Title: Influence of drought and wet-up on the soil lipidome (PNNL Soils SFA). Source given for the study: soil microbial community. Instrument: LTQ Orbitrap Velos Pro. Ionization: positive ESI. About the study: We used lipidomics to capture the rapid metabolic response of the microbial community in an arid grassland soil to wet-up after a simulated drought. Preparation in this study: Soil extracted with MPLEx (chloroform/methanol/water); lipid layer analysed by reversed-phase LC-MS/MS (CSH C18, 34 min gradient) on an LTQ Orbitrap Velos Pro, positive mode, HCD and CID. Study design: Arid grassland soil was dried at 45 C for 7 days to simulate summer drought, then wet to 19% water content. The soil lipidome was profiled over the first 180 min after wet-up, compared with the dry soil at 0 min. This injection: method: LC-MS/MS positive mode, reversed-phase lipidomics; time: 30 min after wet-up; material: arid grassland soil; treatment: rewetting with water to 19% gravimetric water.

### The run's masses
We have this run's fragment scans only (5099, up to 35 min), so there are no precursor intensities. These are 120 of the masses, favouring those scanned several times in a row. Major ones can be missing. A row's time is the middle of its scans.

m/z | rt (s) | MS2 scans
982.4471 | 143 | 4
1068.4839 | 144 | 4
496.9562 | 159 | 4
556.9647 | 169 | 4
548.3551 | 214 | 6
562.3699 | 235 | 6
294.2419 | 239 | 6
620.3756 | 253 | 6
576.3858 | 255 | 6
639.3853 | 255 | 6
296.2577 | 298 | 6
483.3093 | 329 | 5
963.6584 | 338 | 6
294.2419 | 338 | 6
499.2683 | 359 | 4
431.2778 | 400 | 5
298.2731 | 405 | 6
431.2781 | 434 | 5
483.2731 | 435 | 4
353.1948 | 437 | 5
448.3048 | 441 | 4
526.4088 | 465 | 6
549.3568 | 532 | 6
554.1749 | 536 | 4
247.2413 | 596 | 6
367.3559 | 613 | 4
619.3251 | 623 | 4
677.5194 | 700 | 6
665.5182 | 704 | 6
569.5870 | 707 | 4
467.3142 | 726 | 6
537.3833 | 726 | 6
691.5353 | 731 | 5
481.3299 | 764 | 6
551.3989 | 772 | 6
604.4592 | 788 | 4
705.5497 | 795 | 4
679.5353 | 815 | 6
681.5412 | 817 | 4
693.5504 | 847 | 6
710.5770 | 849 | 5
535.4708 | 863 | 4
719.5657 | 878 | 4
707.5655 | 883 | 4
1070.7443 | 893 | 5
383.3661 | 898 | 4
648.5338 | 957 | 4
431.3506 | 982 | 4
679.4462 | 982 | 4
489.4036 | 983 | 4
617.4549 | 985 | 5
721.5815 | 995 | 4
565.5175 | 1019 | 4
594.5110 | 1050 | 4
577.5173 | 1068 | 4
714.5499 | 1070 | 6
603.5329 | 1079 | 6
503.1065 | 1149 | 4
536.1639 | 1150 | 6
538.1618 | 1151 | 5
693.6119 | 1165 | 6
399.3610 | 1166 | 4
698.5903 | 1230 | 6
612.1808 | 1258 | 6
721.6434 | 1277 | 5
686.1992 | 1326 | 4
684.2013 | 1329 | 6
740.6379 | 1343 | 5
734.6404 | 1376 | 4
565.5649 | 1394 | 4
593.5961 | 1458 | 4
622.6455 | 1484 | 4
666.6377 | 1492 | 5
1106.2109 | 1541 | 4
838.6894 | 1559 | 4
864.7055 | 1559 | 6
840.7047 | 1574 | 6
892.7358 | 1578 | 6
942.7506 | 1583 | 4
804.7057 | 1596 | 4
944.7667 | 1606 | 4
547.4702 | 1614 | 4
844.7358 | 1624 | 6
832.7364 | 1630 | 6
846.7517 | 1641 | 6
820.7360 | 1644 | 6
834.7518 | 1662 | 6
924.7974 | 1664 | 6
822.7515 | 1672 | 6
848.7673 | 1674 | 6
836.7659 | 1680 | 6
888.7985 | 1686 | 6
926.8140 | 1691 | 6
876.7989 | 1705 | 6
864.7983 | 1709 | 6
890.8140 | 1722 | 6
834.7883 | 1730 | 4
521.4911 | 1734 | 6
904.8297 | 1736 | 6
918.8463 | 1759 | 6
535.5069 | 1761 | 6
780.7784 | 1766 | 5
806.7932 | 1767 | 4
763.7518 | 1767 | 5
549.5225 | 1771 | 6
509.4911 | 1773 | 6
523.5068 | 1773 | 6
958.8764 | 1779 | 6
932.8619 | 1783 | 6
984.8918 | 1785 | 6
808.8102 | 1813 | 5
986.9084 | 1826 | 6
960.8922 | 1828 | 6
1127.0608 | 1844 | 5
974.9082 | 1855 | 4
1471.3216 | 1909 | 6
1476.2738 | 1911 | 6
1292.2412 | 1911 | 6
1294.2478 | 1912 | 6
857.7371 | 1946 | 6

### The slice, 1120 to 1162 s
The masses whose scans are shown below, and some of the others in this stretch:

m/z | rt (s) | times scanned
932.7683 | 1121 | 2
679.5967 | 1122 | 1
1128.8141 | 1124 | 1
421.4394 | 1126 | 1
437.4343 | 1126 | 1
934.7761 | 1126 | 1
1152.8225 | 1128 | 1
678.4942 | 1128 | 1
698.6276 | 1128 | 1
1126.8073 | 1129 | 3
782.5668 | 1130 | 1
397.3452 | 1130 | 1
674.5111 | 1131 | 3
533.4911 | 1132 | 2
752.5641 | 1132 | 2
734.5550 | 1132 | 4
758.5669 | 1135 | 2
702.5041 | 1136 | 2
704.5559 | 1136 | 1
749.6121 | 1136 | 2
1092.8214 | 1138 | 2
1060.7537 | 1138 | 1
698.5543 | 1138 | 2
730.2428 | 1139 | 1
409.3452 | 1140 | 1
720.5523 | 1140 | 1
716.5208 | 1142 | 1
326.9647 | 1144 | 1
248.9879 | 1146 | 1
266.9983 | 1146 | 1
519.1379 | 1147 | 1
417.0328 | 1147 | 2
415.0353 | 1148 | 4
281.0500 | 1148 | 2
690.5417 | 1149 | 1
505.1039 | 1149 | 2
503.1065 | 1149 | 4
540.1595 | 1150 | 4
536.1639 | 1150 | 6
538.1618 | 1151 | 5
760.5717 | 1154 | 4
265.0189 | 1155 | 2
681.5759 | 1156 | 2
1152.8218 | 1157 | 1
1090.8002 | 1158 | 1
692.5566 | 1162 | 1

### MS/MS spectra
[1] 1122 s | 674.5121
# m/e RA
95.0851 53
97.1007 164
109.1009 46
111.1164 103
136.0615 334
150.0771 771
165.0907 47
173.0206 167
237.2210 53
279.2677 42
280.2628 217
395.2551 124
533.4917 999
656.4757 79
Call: Likely formula C37H72NO7P ([M+H]+, ion C37H73NO7P+). Estimated probability 0.78. Likely class: Glycerophospholipids.
Peak formulas, by exact mass:
  533.4917: C35H65O3+
  395.2551: C19H40O6P+
  280.2628: C18H34NO+
  279.2677: C19H35O+
  237.2210: C16H29O+
  173.0206: C3H10O6P+
  165.0907: C10H13O2+
  111.1164: C8H15+
  109.1009: C8H13+
  97.1007: C7H13+
  95.0851: C7H11+

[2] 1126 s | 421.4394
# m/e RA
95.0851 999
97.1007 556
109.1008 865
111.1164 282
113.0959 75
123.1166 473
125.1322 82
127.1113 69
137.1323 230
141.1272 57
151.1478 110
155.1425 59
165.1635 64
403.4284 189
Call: Likely formula C29H56O ([M+H]+, ion C29H57O+). Estimated probability 0.80.
Peak formulas, by exact mass:
  403.4284: C29H55+
  165.1635: C12H21+
  155.1425: C10H19O+
  151.1478: C11H19+
  141.1272: C9H17O+
  137.1323: C10H17+
  127.1113: C8H15O+
  125.1322: C9H17+
  123.1166: C9H15+
  113.0959: C7H13O+
  111.1164: C8H15+
  109.1008: C8H13+
  97.1007: C7H13+
  95.0851: C7H11+
Possible structures for C29H56O [M+H]+ (probability):
  nonacos-10-en-2-one, CCCCCCCCCCCCCCCCCCC=CCCCCCCCC(C)=O: 18%
  not listed: 82%

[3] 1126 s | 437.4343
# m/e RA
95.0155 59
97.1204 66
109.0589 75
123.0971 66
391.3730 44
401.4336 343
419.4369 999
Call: Composition C29H57O2+; not identified further. This scan alone may not settle the call.

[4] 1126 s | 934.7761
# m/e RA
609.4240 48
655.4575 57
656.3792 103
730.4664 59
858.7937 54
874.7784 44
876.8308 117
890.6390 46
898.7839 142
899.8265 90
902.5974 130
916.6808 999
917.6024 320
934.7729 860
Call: Best ion formula, uncertain: C60H102NO6+. The selected precursor is its M+2 isotope peak.

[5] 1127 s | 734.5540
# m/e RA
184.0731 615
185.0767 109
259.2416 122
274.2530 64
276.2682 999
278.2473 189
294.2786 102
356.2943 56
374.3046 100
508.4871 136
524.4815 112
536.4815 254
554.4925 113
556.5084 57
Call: Precursor loses C6H12O6 to 554.4925.

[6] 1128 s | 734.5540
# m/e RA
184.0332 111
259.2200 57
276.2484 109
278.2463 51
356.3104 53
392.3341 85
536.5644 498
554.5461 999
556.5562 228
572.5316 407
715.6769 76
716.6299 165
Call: Composition C43H76NO8+; not identified further. This scan alone may not settle the call.

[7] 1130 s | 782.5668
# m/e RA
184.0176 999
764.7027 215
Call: Best ion formula, uncertain: C44H81NO8P+. This scan alone may not settle the call.

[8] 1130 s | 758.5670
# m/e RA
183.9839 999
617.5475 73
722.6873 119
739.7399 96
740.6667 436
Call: Best ion formula, uncertain: C42H81NO8P+. This scan alone may not settle the call. Much of the strong signal is not assigned to this ion.

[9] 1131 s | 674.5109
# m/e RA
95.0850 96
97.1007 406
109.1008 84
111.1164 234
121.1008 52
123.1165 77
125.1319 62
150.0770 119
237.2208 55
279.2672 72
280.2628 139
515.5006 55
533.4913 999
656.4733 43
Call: Likely formula C37H72NO7P ([M+H]+, ion C37H73NO7P+). Estimated probability 0.80.
Peak formulas, by exact mass:
  533.4913: C35H65O3+
  515.5006: C32H67O4+
  280.2628: C18H34NO+
  279.2672: C19H35O+
  237.2208: C16H29O+
  125.1319: C9H17+
  123.1165: C9H15+
  121.1008: C9H13+
  111.1164: C8H15+
  109.1008: C8H13+
  97.1007: C7H13+
  95.0850: C7H11+

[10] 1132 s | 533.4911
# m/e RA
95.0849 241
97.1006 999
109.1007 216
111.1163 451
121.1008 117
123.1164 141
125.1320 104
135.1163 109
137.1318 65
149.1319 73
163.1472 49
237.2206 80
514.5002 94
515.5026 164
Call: Best ion formula, uncertain: C35H65O3+. Estimated probability 0.71.
Peak formulas, by exact mass:
  237.2206: C16H29O+
  163.1472: C12H19+
  149.1319: C11H17+
  137.1318: C10H17+
  135.1163: C10H15+
  125.1320: C9H17+
  123.1164: C9H15+
  121.1008: C9H13+
  111.1163: C8H15+
  109.1007: C8H13+
  97.1006: C7H13+
  95.0849: C7H11+

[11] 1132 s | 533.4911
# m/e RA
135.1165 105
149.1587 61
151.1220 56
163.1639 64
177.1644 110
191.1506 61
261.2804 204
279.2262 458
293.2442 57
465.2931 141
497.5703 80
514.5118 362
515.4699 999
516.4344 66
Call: Best ion formula, uncertain: C35H65O3+. This scan alone may not settle the call. Much of the strong signal is not assigned to this ion.

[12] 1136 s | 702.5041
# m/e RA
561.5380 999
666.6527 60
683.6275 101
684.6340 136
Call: Likely formula C38H72NO8P ([M+H]+, ion C38H73NO8P+). This scan alone may not settle the call. Estimated probability 0.93.

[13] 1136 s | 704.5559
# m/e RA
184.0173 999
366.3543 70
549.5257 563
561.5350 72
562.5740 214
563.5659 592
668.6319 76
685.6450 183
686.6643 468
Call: Best ion formula, uncertain: C39H79NO7P+. This scan alone may not settle the call.

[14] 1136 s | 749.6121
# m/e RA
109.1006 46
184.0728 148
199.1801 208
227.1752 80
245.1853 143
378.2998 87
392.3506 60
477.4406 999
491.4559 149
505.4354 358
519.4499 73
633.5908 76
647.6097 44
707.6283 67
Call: Candidate ion formulas, none certain: C41H86N2O7P+ 0.12.

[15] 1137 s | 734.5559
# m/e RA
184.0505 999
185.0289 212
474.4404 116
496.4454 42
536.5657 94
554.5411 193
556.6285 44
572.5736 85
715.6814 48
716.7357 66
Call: Best ion formula, uncertain: C43H76NO8+. This scan alone may not settle the call. Estimated probability 0.86.
Peak formulas, by exact mass:
  572.5736: C39H74NO+
  554.5411: C39H70O+•
  474.4404: C32H58O2+•
  185.0289: C4H9O8+
  184.0505: C12H8O2+•

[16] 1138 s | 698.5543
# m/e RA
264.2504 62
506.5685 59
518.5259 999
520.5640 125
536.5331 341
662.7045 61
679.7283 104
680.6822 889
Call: Best ion formula, uncertain: C40H76NO8+. This scan alone may not settle the call.

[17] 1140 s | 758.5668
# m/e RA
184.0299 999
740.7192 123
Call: Composition C42H81NO8P+; not identified further. Estimated probability 0.92.

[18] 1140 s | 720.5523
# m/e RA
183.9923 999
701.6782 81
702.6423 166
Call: Tentatively 1-palmitoyl-2-oleoyl-glycero-3-phosphoethanol, CCCCCCCCC=CCCCCCCCC(=O)OC(COC(=O)CCCCCCCCCCCCCCC)COP(=O)(O)OCC or a related isomer (C39H75O8P, [M+NH4]+). This scan alone may not settle the call. Estimated probability 0.67.
Peak formulas, by exact mass:
  183.9923: C7H5O4P+•
Possible structures for C39H75O8P [M+NH4]+ (probability):
  1-palmitoyl-2-oleoyl-glycero-3-phosphoethanol, CCCCCCCCC=CCCCCCCCC(=O)OC(COC(=O)CCCCCCCCCCCCCCC)COP(=O)(O)OCC: 11%
  not listed: 89%

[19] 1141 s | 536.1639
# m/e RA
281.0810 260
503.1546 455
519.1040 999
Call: Reads as siloxane background ion. This scan alone may not settle the call. Estimated probability 0.93.

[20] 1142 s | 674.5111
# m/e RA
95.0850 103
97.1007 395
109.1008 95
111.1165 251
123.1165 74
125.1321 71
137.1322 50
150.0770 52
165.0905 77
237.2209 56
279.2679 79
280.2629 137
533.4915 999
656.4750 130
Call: Likely formula C37H72NO7P ([M+H]+, ion C37H73NO7P+). Estimated probability 0.80.
Peak formulas, by exact mass:
  656.4750: C37H69O7P+•
  533.4915: C35H65O3+
  280.2629: C18H34NO+
  279.2679: C19H35O+
  237.2209: C16H29O+
  165.0905: C10H13O2+
  137.1322: C10H17+
  125.1321: C9H17+
  123.1165: C9H15+
  111.1165: C8H15+
  109.1008: C8H13+
  97.1007: C7H13+
  95.0850: C7H11+

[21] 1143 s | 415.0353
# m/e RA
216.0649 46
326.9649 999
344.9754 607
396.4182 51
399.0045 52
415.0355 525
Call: Reads as inorganic or metal-containing ion. Estimated probability 0.80.

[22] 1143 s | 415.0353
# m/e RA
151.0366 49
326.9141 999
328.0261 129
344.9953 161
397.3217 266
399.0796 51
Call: Reads as inorganic or metal-containing ion. This scan alone may not settle the call. Estimated probability 0.78.

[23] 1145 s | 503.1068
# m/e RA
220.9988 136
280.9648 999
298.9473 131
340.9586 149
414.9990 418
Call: Reads as inorganic or metal-containing ion. Estimated probability 0.80.

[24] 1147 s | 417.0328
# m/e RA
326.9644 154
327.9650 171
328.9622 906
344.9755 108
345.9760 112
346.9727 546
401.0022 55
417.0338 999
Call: Reads as inorganic or metal-containing ion. Estimated probability 0.80.

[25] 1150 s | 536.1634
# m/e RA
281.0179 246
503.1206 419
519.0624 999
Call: Reads as siloxane background ion. This scan alone may not settle the call. Estimated probability 0.93.

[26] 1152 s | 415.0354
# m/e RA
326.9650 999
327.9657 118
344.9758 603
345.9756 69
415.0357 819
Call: Reads as inorganic or metal-containing ion. Estimated probability 0.80.

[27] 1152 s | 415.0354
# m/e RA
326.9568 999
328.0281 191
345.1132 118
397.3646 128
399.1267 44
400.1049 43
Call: Reads as inorganic or metal-containing ion. This scan alone may not settle the call. Estimated probability 0.78.

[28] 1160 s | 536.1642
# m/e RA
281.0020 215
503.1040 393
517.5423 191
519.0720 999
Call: Reads as siloxane background ion. This scan alone may not settle the call. Estimated probability 0.93.

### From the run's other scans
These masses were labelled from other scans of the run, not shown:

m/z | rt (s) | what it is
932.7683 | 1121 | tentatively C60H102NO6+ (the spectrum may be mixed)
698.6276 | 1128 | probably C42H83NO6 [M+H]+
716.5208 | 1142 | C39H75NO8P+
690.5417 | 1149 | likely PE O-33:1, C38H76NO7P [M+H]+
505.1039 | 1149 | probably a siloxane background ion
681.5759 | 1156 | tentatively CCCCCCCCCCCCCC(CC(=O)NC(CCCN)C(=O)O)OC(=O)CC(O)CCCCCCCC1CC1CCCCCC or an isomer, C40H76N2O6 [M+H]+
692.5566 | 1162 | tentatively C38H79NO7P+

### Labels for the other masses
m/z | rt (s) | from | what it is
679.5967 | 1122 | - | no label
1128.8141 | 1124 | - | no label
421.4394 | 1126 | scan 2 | probably C29H56O [M+H]+
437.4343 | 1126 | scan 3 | probably C29H57O2+
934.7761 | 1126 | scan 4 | perhaps an isotope peak of C60H102NO6+
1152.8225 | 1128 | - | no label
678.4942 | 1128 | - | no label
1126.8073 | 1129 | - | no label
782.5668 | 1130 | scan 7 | tentatively C44H81NO8P+
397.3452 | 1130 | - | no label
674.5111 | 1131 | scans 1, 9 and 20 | probably C37H72NO7P [M+H]+
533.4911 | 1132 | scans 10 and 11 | tentatively C35H65O3+
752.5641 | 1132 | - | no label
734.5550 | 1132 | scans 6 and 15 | probably C43H76NO8+
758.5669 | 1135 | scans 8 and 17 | tentatively C42H81NO8P+ (the spectrum may be mixed)
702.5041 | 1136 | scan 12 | probably C38H72NO8P [M+H]+
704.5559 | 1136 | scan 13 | tentatively C39H79NO7P+
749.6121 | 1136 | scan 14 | no label
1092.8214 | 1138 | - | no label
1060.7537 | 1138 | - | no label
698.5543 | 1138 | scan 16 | tentatively C40H76NO8+
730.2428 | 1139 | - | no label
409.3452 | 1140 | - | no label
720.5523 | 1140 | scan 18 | tentatively 1-palmitoyl-2-oleoyl-glycero-3-phosphoethanol or an isomer, C39H75O8P [M+NH4]+
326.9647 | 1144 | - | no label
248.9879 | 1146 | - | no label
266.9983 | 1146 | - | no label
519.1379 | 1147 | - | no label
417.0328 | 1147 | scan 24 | probably an inorganic or metal-containing ion
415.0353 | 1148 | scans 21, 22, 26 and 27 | probably an inorganic or metal-containing ion
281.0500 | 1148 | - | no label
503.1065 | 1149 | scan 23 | probably an inorganic or metal-containing ion
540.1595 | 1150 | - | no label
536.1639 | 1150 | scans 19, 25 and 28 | probably a siloxane background ion
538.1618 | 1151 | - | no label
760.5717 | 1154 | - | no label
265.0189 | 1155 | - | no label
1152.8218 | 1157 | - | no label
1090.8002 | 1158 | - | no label